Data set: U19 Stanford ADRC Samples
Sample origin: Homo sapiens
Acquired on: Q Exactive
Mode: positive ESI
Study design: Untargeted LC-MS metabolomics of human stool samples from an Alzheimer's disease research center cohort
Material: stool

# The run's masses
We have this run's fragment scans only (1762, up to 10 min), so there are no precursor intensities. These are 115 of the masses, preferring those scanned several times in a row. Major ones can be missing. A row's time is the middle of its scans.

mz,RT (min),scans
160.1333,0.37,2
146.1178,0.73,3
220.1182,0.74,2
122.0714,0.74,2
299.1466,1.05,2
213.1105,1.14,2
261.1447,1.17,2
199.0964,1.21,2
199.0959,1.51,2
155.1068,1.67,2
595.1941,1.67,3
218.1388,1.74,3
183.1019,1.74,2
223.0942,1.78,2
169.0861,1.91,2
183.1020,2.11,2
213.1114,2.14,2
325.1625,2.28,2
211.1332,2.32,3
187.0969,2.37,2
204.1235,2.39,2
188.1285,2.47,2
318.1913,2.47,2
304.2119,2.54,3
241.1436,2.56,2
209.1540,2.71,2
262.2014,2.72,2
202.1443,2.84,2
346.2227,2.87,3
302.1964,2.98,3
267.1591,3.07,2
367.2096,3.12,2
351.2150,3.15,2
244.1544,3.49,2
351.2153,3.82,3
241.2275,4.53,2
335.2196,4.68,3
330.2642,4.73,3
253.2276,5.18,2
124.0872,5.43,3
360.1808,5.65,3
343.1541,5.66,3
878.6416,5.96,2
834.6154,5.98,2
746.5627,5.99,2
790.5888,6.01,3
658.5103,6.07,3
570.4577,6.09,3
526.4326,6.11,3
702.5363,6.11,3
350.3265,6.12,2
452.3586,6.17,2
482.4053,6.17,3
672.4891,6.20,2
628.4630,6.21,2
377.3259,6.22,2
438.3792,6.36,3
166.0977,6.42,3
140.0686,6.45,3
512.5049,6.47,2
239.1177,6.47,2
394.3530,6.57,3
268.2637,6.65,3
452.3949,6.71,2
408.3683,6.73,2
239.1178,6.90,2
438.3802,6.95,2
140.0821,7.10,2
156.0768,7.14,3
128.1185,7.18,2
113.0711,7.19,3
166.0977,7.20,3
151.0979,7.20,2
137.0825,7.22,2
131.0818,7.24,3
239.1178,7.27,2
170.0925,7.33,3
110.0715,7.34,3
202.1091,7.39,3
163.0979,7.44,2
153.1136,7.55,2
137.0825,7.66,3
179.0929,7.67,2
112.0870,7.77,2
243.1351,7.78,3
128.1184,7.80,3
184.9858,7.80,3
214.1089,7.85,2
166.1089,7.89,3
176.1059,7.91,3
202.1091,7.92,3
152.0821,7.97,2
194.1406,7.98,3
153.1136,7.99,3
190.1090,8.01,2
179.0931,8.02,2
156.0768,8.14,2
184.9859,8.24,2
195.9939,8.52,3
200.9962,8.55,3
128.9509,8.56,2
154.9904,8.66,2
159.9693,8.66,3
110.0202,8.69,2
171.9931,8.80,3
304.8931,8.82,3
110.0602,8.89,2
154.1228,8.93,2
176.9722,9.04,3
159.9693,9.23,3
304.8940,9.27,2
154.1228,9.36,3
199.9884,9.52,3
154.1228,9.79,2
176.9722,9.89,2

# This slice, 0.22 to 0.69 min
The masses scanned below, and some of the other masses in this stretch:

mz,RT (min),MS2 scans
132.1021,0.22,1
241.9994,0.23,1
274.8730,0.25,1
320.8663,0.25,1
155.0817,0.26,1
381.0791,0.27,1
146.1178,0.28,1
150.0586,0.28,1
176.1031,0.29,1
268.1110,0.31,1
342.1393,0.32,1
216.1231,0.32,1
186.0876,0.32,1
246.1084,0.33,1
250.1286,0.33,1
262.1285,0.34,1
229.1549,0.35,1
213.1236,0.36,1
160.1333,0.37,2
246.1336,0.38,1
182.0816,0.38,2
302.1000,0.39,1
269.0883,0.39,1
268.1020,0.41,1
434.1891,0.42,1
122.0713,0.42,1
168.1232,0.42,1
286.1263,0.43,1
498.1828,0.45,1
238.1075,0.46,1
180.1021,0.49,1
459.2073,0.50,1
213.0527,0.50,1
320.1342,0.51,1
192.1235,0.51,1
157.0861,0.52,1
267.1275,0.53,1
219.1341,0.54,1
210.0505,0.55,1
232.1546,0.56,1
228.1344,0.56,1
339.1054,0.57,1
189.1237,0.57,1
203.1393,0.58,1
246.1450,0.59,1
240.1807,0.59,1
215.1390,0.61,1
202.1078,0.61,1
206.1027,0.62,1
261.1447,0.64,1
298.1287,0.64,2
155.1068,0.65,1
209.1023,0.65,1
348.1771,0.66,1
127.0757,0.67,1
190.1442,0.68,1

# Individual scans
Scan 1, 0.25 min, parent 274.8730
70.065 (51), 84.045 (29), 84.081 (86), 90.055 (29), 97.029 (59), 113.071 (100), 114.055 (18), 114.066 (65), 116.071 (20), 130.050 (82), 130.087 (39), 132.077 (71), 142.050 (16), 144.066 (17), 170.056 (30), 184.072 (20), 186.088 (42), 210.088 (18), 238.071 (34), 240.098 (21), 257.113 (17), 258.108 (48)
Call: By mass alone: 70.065 C4H8N+.

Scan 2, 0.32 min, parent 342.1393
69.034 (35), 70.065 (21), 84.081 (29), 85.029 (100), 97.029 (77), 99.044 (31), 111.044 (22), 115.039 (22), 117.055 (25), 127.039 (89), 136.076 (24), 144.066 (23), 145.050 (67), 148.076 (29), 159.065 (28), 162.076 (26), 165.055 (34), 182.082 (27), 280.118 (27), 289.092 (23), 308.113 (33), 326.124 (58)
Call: Composition C12H24NO10+; not identified further. Confidence 0.99.
Peak formulas, by exact mass: m/z 289.092 C12H17O8+ loss of 2 H2O + NH3 | m/z 182.082 C9H12NO3+ | m/z 165.055 C9H9O3+ | m/z 162.076 C6H12NO4+ loss of C6H12O6 | m/z 159.065 C7H11O4+ loss of C5H13NO6 | m/z 145.050 C6H9O4+ loss of C6H15NO6 | m/z 127.039 C6H7O3+ | m/z 117.055 C5H9O3+ | m/z 115.039 C5H7O3+ | m/z 111.044 C6H7O2+ | m/z 99.044 C5H7O2+ | m/z 97.029 C5H5O2+ | m/z 85.029 C4H5O2+ | m/z 69.034 C4H5O+

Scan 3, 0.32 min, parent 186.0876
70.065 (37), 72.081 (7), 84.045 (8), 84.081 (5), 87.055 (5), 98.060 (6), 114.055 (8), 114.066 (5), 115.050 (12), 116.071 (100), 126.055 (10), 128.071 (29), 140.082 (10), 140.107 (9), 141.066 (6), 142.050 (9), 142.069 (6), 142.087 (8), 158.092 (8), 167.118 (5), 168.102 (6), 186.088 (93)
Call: Best ion formula, uncertain: C7H12N3O3+. Confidence 0.81.
Peak formulas, by exact mass: m/z 186.088 C7H12N3O3+ (precursor) | m/z 158.092 C6H12N3O2+ loss of CO | m/z 142.050 C6H8NO3+ loss of CH4N2 | m/z 141.066 C6H9N2O2+ loss of CH3NO | m/z 140.082 C6H10N3O+ loss of CH2O2 | m/z 128.071 C6H10NO2+ loss of CH2N2O | m/z 126.055 C6H8NO2+ loss of CH4N2O | m/z 116.071 C5H10NO2+ loss of C2H2N2O | m/z 115.050 C4H7N2O2+ loss of C3H5NO | m/z 114.066 C4H8N3O+ loss of C3H4O2 | m/z 114.055 C5H8NO2+ loss of C2H4N2O | m/z 98.060 C5H8NO+ loss of C2H4N2O2 | m/z 87.055 C3H7N2O+ loss of C4H5NO2 | m/z 84.081 C5H10N+ loss of C2H2N2O3 | m/z 84.045 C4H6NO+ loss of C3H6N2O2 | m/z 72.081 C4H10N+ loss of C3H2N2O3 | m/z 70.065 C4H8N+ loss of C3H4N2O3

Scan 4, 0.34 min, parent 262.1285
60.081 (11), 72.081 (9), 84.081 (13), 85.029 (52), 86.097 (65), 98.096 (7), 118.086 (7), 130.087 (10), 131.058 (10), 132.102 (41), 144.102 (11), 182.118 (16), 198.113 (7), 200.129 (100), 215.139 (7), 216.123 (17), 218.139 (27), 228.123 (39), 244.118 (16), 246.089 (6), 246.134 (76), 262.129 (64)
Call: Fragments are those of a acylcarnitine. Mass fits CAR 4:1;O2, C11H19NO6, as [M+H]+.
Peak formulas, by exact mass: m/z 262.129 C11H20NO6+ (precursor) | m/z 244.118 C11H18NO5+ loss of H2O | m/z 218.139 C10H20NO4+ loss of CO2 | m/z 216.123 C10H18NO4+ loss of CH2O2 | m/z 200.129 C10H18NO3+ loss of CH2O3 | m/z 198.113 C10H16NO3+ loss of CH2O2 + H2O | m/z 182.118 C10H16NO2+ loss of CH4O4 | m/z 144.102 C7H14NO2+ loss of C4H6O4 | m/z 132.102 C6H14NO2+ loss of C5H6O4 | m/z 130.087 C6H12NO2+ loss of C5H8O4 | m/z 118.086 C5H12NO2+ loss of C6H8O4 | m/z 98.096 C6H12N+ loss of C5H8O6 | m/z 86.097 C5H12N+ loss of C6H8O6 | m/z 85.029 C4H5O2+ loss of C7H15NO4 | m/z 84.081 C5H10N+ loss of C6H10O6 | m/z 72.081 C4H10N+ loss of C7H10O6 | m/z 60.081 C3H10N+

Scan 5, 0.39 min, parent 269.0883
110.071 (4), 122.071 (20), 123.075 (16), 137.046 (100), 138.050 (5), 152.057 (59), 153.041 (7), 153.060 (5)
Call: Ion C10H13N4O5+, likely [M+H]+ of C10H12N4O5; structure open. Confidence 0.91.
Candidates for C10H12N4O5 [M+H]+, with the chance of each: Allopurinol riboside, OCC1OC(n2ncc3c(O)ncnc32)C(O)C1O (0.25) | Inosine, O=c1nc[nH]c2c1ncn2C1OC(CO)C(O)C1O (0.13) | O=C1N=CN=C2C1C=NN2C1OC(CO)C(O)C1O (0.04) | something else (0.58)
Peak formulas, by exact mass: m/z 153.041 C5H5N4O2+ loss of C5H8O3 | m/z 137.046 C5H5N4O+ loss of C5H8O4 | m/z 122.071 C6H8N3+ loss of C4H5NO5 | m/z 110.071 C5H8N3+ loss of C5H5NO5

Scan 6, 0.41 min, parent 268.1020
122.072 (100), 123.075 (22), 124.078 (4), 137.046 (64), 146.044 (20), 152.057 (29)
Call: Not annotated.

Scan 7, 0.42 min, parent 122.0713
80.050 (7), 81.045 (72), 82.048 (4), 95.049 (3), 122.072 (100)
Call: Composition C6H8N3+; not identified further. Confidence 1.00.
Peak formulas, by exact mass: m/z 122.072 C6H8N3+ (precursor) | m/z 81.045 C4H5N2+ loss of C2H3N | m/z 80.050 C5H6N+ loss of CH2N2

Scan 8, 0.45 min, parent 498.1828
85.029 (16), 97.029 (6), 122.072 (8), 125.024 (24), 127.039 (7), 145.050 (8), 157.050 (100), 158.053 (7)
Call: Ion C19H32NO14+, likely [M+NH4]+ of C19H28O14; structure open. Confidence 0.99.
Candidates for C19H28O14 [M+NH4]+, with the chance of each: COc1cc(OC2OC(COC3OC(CO)C(O)C(O)C3O)C(O)C(O)C2O)cc(O)c1O (in silico) (0.09) | COc1c(O)cc(OC2OC(COC3OC(CO)C(O)C(O)C3O)C(O)C(O)C2O)cc1O (in silico) (0.04) | something else (0.87)
Peak formulas, by exact mass: m/z 157.050 C7H9O4+ | m/z 145.050 C6H9O4+ | m/z 127.039 C6H7O3+ | m/z 125.024 C6H5O3+ | m/z 97.029 C5H5O2+ | m/z 85.029 C4H5O2+

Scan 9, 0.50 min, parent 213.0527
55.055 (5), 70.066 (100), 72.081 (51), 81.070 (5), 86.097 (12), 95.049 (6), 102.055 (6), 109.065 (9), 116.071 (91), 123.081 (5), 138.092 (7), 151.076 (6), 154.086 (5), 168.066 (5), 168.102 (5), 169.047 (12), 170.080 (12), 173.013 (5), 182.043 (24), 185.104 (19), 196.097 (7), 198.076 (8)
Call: By mass alone: 116.071 C5H10NO2+, 109.065 C7H9O+, 102.055 C4H8NO2+, 95.049 C6H7O+, 72.081 C4H10N+, 70.066 C4H8N+.

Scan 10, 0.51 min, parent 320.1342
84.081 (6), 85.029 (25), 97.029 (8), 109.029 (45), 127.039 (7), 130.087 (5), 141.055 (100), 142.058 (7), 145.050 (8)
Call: Composition C13H22NO8+; not identified further. Confidence 1.00. Likely class: Organooxygen compounds.
Peak formulas, by exact mass: m/z 145.050 C6H9O4+ loss of C7H13NO4 | m/z 141.055 C7H9O3+ loss of C6H13NO5 | m/z 127.039 C6H7O3+ loss of C7H15NO5 | m/z 109.029 C6H5O2+ | m/z 97.029 C5H5O2+ | m/z 85.029 C4H5O2+

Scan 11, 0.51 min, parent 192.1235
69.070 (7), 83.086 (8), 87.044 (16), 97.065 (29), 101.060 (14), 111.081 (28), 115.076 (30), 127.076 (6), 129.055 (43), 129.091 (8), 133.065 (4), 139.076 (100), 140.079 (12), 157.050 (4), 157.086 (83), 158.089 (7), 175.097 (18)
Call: Ion C8H18NO4+, likely [M+NH4]+ of C8H14O4; structure open. Confidence 0.96.
Peak formulas, by exact mass: m/z 175.097 C8H15O4+ loss of NH3 | m/z 157.086 C8H13O3+ loss of H2O + NH3 | m/z 139.076 C8H11O2+ loss of 2 H2O + NH3 | m/z 129.091 C7H13O2+ loss of CH5NO2 | m/z 129.055 C6H9O3+ | m/z 127.076 C7H11O2+ | m/z 115.076 C6H11O2+ loss of C2H7NO2 | m/z 111.081 C7H11O+ | m/z 101.060 C5H9O2+ loss of C3H9NO2 | m/z 97.065 C6H9O+ | m/z 87.044 C4H7O2+ loss of C4H11NO2 | m/z 83.086 C6H11+ loss of C2H7NO4 | m/z 69.070 C5H9+ loss of C3H9NO4

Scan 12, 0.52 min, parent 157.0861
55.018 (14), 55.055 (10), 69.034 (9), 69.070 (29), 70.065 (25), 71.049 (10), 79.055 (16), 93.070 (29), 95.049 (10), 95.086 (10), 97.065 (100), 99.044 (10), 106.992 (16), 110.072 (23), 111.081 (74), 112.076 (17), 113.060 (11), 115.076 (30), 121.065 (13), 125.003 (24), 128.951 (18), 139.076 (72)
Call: Comes out with scan 11, and the two masses fit one molecule, C8H14O4, as [M+NH4]+ there and [M+H-H2O]+ here. That would make the ion C8H13O3+.
Peak formulas, by exact mass: m/z 139.076 C8H11O2+ loss of H2O | m/z 121.065 C8H9O+ loss of 2 H2O | m/z 115.076 C6H11O2+ loss of C2H2O | m/z 113.060 C6H9O2+ loss of C2H4O | m/z 111.081 C7H11O+ loss of CH2O2 | m/z 99.044 C5H7O2+ loss of C3H6O | m/z 97.065 C6H9O+ loss of C2H4O2 | m/z 95.086 C7H11+ loss of CH2O3 | m/z 95.049 C6H7O+ loss of C2H6O2 | m/z 93.070 C7H9+ loss of CH2O2 + H2O | m/z 79.055 C6H7+ loss of C2H6O3 | m/z 71.049 C4H7O+ loss of C4H6O2 | m/z 69.070 C5H9+ loss of C3H4O3 | m/z 69.034 C4H5O+ loss of C4H8O2 | m/z 55.055 C4H7+ loss of C4H6O3 | m/z 55.018 C3H3O+ loss of C5H10O2

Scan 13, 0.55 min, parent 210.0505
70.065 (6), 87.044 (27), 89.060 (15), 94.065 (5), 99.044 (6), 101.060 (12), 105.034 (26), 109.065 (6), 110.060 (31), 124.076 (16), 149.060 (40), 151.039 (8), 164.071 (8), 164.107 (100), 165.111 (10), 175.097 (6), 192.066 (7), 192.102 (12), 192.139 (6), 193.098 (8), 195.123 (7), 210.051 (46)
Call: By mass alone: 110.060 C6H8NO+, 99.044 C5H7O2+, 89.060 C4H9O2+, 87.044 C4H7O2+.

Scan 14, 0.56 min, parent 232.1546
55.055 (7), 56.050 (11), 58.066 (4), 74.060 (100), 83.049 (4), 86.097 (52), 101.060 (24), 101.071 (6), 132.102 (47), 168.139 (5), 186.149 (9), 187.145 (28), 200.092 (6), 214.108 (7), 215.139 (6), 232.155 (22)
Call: Level 3: related to the [M+H]+ ion of Thr-Ile, CCC(C)C(NC(=O)C(N)C(C)O)C(=O)O, with +CH -N (-0.9952 Da). Ion C11H22NO4+, neutral C11H21NO4. The link is tentative.
Peak formulas, by exact mass: m/z 232.155 C11H22NO4+ (precursor) | m/z 186.149 C10H20NO2+ loss of CH2O2 | m/z 168.139 C10H18NO+ loss of CH2O2 + H2O | m/z 132.102 C6H14NO2+ loss of C5H8O2 | m/z 101.060 C5H9O2+ loss of C6H13NO2 | m/z 86.097 C5H12N+ loss of C6H10O4 | m/z 83.049 C5H7O+ loss of C6H15NO3 | m/z 74.060 C3H8NO+ loss of C8H14O3 | m/z 58.066 C3H8N+ loss of C8H14O4 | m/z 56.050 C3H6N+ loss of C8H16O4 | m/z 55.055 C4H7+ loss of C7H15NO4

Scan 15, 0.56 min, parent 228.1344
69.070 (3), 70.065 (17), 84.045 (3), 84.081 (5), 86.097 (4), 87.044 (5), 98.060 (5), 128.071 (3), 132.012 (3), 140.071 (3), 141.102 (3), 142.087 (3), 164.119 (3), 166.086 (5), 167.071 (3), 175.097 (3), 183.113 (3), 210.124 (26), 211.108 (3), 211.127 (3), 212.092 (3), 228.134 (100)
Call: Best ion formula, uncertain: C10H18N3O3+. Confidence 0.74.
Peak formulas, by exact mass: m/z 228.134 C10H18N3O3+ (precursor) | m/z 211.108 C10H15N2O3+ loss of NH3 | m/z 210.124 C10H16N3O2+ loss of H2O | m/z 183.113 C9H15N2O2+ loss of CH3NO | m/z 167.071 C9H11O3+ loss of CH7N3 | m/z 166.086 C9H12NO2+ loss of CH6N2O | m/z 164.119 C9H14N3+ loss of CH2O2 + H2O | m/z 142.087 C7H12NO2+ loss of C3H6N2O | m/z 141.102 C7H13N2O+ loss of C3H5NO2 | m/z 140.071 C7H10NO2+ loss of C3H8N2O | m/z 128.071 C6H10NO2+ loss of C4H8N2O | m/z 98.060 C5H8NO+ loss of C5H10N2O2 | m/z 87.044 C4H7O2+ loss of C6H11N3O | m/z 86.097 C5H12N+ loss of C5H6N2O3 | m/z 84.081 C5H10N+ loss of C5H8N2O3 | m/z 84.045 C4H6NO+ loss of C6H12N2O2 | m/z 70.065 C4H8N+ loss of C6H10N2O3 | m/z 69.070 C5H9+ loss of C5H9N3O3

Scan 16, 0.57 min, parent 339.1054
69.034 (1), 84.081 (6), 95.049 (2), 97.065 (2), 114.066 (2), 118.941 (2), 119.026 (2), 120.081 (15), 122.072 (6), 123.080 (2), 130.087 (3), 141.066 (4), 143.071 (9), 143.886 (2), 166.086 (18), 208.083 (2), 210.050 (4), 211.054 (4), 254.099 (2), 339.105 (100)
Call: By mass alone: 143.071 C7H11O3+, 141.066 C6H9N2O2+, 130.087 C6H12NO2+, 122.072 C6H8N3+, 120.081 C8H10N+, 114.066 C4H8N3O+, 97.065 C6H9O+, 95.049 C6H7O+, 84.081 C5H10N+, 69.034 C4H5O+.

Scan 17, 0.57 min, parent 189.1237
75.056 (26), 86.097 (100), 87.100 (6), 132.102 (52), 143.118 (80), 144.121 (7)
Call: Ion C8H17N2O3+, likely [M+H]+ of C8H16N2O3; structure open. Confidence 0.97. Likely class: Carboxylic acids and derivatives.
Candidates for C8H16N2O3 [M+H]+, with the chance of each: Gly-Ile, CCC(C)C(NC(=O)CN)C(=O)O (0.15) | Gly-Leu, CC(C)CC(NC(=O)CN)C(=O)O (0.12) | something else (0.73)
Peak formulas, by exact mass: m/z 143.118 C7H15N2O+ loss of CH2O2 | m/z 132.102 C6H14NO2+ loss of C2H3NO | m/z 86.097 C5H12N+ loss of C3H5NO3 | m/z 75.056 C2H7N2O+ loss of C6H10O2

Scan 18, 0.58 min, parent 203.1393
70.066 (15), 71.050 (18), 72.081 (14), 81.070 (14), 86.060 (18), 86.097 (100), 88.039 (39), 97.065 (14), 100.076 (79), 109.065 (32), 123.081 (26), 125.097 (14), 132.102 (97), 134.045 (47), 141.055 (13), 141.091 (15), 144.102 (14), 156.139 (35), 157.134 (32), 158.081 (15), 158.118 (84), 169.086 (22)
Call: Ion C9H19N2O3+, likely [M+H]+ of C9H18N2O3; structure open. Confidence 0.92. Likely class: Carboxylic acids and derivatives.
Candidates for C9H18N2O3 [M+H]+, with the chance of each: Ala-Leu, CC(C)CC(NC(=O)C(C)N)C(=O)O (0.11) | Ala-Ile, CCC(C)C(NC(=O)C(C)N)C(=O)O (0.08) | something else (0.81)
Peak formulas, by exact mass: m/z 158.118 C8H16NO2+ loss of CH3NO | m/z 158.081 C7H12NO3+ loss of C2H7N | m/z 157.134 C8H17N2O+ loss of CH2O2 | m/z 144.102 C7H14NO2+ loss of C2H5NO | m/z 141.091 C8H13O2+ loss of CH6N2O | m/z 132.102 C6H14NO2+ loss of C3H5NO | m/z 125.097 C8H13O+ loss of CH6N2O2 | m/z 123.081 C8H11O+ | m/z 109.065 C7H9O+ | m/z 100.076 C5H10NO+ loss of C4H9NO2 | m/z 97.065 C6H9O+ loss of C3H10N2O2 | m/z 88.039 C3H6NO2+ loss of C6H13NO | m/z 86.097 C5H12N+ loss of C4H7NO3 | m/z 86.060 C4H8NO+ loss of C5H11NO2 | m/z 81.070 C6H9+ loss of C3H10N2O3 | m/z 72.081 C4H10N+ loss of C5H9NO3 | m/z 71.050 C4H7O+ loss of C5H12N2O2 | m/z 70.066 C4H8N+ loss of C5H11NO3

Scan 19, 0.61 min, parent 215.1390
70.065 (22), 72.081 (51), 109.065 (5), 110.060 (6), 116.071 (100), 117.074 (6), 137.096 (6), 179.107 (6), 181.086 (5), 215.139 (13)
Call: [M+H]+ of C10H18N2O3. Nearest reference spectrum Valylproline, CC(C)C(N)C(=O)N1CCCC1C(=O)O; the fit is partial, so an isomer is as likely. (Carboxylic acids and derivatives).
Peak formulas, by exact mass: m/z 215.139 C10H19N2O3+ (precursor) | m/z 116.071 C5H10NO2+ loss of C5H9NO | m/z 72.081 C4H10N+ loss of C6H9NO3 | m/z 70.065 C4H8N+ loss of C6H11NO3

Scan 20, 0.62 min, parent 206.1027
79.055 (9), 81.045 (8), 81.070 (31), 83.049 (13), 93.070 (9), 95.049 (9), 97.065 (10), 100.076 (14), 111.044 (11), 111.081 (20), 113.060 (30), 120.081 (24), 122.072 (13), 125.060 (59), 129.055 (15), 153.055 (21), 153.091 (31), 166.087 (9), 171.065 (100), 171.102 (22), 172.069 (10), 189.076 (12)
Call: Ion C8H16NO5+, likely [M+NH4]+ of C8H12O5; structure open. Confidence 0.96.
Peak formulas, by exact mass: m/z 189.076 C8H13O5+ loss of NH3 | m/z 171.065 C8H11O4+ loss of H2O + NH3 | m/z 153.055 C8H9O3+ loss of 2 H2O + NH3 | m/z 129.055 C6H9O3+ loss of C2H7NO2 | m/z 125.060 C7H9O2+ | m/z 113.060 C6H9O2+ loss of C2H7NO3 | m/z 111.081 C7H11O+ loss of CH5NO4 | m/z 111.044 C6H7O2+ | m/z 97.065 C6H9O+ loss of C2H7NO4 | m/z 95.049 C6H7O+ | m/z 93.070 C7H9+ | m/z 83.049 C5H7O+ loss of C3H9NO4 | m/z 81.070 C6H9+ loss of C2H7NO5 | m/z 79.055 C6H7+

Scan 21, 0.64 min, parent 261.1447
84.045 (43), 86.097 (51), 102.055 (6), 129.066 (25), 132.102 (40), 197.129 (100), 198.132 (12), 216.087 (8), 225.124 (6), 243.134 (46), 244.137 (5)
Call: Ion C11H21N2O5+, likely [M+H]+ of C11H20N2O5; structure open. Confidence 0.97. Likely class: Carboxylic acids and derivatives.
Candidates for C11H20N2O5 [M+H]+, with the chance of each: glutamylisoleucine, CCC(C)C(NC(=O)C(N)CCC(=O)O)C(=O)O (0.43) | Glu-Leu, CC(C)CC(NC(=O)C(N)CCC(=O)O)C(=O)O (0.03) | gamma-Glu-Ile, CCC(C)C(NC(=O)CCC(N)C(=O)O)C(=O)O (0.03) | something else (0.51)
Peak formulas, by exact mass: m/z 243.134 C11H19N2O4+ loss of H2O | m/z 225.124 C11H17N2O3+ loss of 2 H2O | m/z 216.087 C9H14NO5+ loss of C2H7N | m/z 197.129 C10H17N2O2+ loss of CH2O2 + H2O | m/z 132.102 C6H14NO2+ loss of C5H7NO3 | m/z 129.066 C5H9N2O2+ loss of C6H12O3 | m/z 102.055 C4H8NO2+ loss of C7H13NO3 | m/z 86.097 C5H12N+ loss of C6H9NO5 | m/z 84.045 C4H6NO+ loss of C7H15NO4

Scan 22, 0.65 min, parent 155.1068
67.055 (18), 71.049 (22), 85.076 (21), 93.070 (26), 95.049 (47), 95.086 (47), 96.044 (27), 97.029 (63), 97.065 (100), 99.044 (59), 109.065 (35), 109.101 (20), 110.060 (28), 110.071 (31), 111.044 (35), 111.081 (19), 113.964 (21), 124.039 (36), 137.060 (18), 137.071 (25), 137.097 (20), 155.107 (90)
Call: Composition C9H15O2+; not identified further. Confidence 0.99.
Candidates for C9H14O2 [M+H]+, with the chance of each: 5-pentyl-3H-furan-2-one, CCCCCC1=CCC(=O)O1 (0.24) | 1-[(1R,2S,6S)-7-oxabicyclo[4.1.0]heptan-2-yl]propan-2-one, CC(=O)CC1CCCC2OC12 (0.06) | 3-pentyl-3H-furan-2-one, CCCCCC1C=COC1=O (in silico) (0.03) | something else (0.67)
Peak formulas, by exact mass: m/z 155.107 C9H15O2+ (precursor) | m/z 137.097 C9H13O+ loss of H2O | m/z 111.081 C7H11O+ loss of C2H4O | m/z 111.044 C6H7O2+ loss of C3H8 | m/z 109.101 C8H13+ loss of CH2O2 | m/z 109.065 C7H9O+ loss of C2H6O | m/z 99.044 C5H7O2+ loss of C4H8 | m/z 97.065 C6H9O+ loss of C3H6O | m/z 97.029 C5H5O2+ loss of C4H10 | m/z 95.086 C7H11+ loss of C2H4O2 | m/z 95.049 C6H7O+ loss of C3H8O | m/z 93.070 C7H9+ loss of C2H6O2 | m/z 71.049 C4H7O+ loss of C5H8O | m/z 67.055 C5H7+ loss of C4H8O2

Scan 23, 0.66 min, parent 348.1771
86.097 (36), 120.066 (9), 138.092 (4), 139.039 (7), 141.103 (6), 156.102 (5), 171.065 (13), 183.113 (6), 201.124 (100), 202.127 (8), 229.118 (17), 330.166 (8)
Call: Ion C14H26N3O7+, likely [M+H]+ of C14H25N3O7; structure open. Confidence 0.95.
Candidates for C14H25N3O7 [M+H]+, with the chance of each: Asp-Leu-Thr, CC(C)CC(NC(=O)C(N)CC(=O)O)C(=O)NC(C(=O)O)C(C)O (0.19) | Asp-Ile-Thr, CCC(C)C(NC(=O)C(N)CC(=O)O)C(=O)NC(C(=O)O)C(C)O (0.13) | something else (0.68)
Peak formulas, by exact mass: m/z 330.166 C14H24N3O6+ loss of H2O | m/z 229.118 C10H17N2O4+ loss of C4H9NO3 | m/z 201.124 C9H17N2O3+ loss of C5H9NO4 | m/z 183.113 C9H15N2O2+ loss of C5H11NO5 | m/z 171.065 C8H11O4+ loss of C6H15N3O3 | m/z 156.102 C8H14NO2+ loss of C6H12N2O5 | m/z 141.103 C7H13N2O+ | m/z 139.039 C7H7O3+ | m/z 138.092 C8H12NO+ | m/z 120.066 C4H10NO3+ | m/z 86.097 C5H12N+

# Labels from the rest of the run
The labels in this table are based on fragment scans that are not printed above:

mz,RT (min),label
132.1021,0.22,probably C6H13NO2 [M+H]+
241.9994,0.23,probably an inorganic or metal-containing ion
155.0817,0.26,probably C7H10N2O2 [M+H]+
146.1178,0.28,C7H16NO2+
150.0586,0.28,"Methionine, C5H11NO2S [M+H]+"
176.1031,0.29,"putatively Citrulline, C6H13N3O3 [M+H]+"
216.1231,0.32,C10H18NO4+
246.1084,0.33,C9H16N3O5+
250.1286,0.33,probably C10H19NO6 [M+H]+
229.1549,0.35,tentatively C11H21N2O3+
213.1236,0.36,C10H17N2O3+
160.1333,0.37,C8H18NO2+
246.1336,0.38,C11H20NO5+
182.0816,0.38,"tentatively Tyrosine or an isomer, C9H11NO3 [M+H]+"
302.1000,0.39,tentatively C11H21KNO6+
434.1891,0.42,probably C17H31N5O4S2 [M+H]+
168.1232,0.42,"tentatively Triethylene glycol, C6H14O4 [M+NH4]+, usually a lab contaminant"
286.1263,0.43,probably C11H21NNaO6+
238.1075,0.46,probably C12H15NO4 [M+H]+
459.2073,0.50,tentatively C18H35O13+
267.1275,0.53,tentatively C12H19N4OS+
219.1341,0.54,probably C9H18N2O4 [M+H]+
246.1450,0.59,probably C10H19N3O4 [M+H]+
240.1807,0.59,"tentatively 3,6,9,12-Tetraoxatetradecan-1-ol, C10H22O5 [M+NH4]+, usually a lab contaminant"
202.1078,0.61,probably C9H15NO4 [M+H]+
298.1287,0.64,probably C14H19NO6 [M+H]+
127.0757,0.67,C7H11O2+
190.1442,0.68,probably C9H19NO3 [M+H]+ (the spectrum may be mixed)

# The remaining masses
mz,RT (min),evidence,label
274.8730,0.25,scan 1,unknown
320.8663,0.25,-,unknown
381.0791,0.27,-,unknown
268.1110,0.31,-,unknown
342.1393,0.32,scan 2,C12H24NO10+
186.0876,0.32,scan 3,tentatively C7H12N3O3+
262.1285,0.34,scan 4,"CAR 4:1;O2, C11H19NO6 [M+H]+"
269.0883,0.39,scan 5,probably C10H12N4O5 [M+H]+
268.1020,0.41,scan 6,unknown
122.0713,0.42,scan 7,C6H8N3+
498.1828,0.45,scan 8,probably C19H28O14 [M+NH4]+
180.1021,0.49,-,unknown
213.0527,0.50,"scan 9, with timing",probably [M+K]+ of the molecule that gives 192.1235 (C8H14O4)
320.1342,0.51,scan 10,C13H22NO8+
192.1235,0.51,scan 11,probably C8H14O4 [M+NH4]+
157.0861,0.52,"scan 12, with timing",probably [M+H-H2O]+ of the molecule that gives 192.1235 (C8H14O4)
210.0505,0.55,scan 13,unknown
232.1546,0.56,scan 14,probably C11H21NO4 [M+H]+
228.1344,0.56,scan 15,tentatively C10H18N3O3+
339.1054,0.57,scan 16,unknown
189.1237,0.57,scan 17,probably C8H16N2O3 [M+H]+
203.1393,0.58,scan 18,probably C9H18N2O3 [M+H]+
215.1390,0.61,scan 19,"tentatively Valylproline or an isomer, C10H18N2O3 [M+H]+"
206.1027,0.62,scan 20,probably C8H12O5 [M+NH4]+
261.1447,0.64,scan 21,probably C11H20N2O5 [M+H]+
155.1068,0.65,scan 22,C9H15O2+
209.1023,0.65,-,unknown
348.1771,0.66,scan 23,probably C14H25N3O7 [M+H]+

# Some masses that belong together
- At 0.51 min, 3 masses probably come from one molecule, C8H14O4: 192.1235 [M+NH4]+, 213.0527 [M+K]+ and 157.0861 [M+H-H2O]+.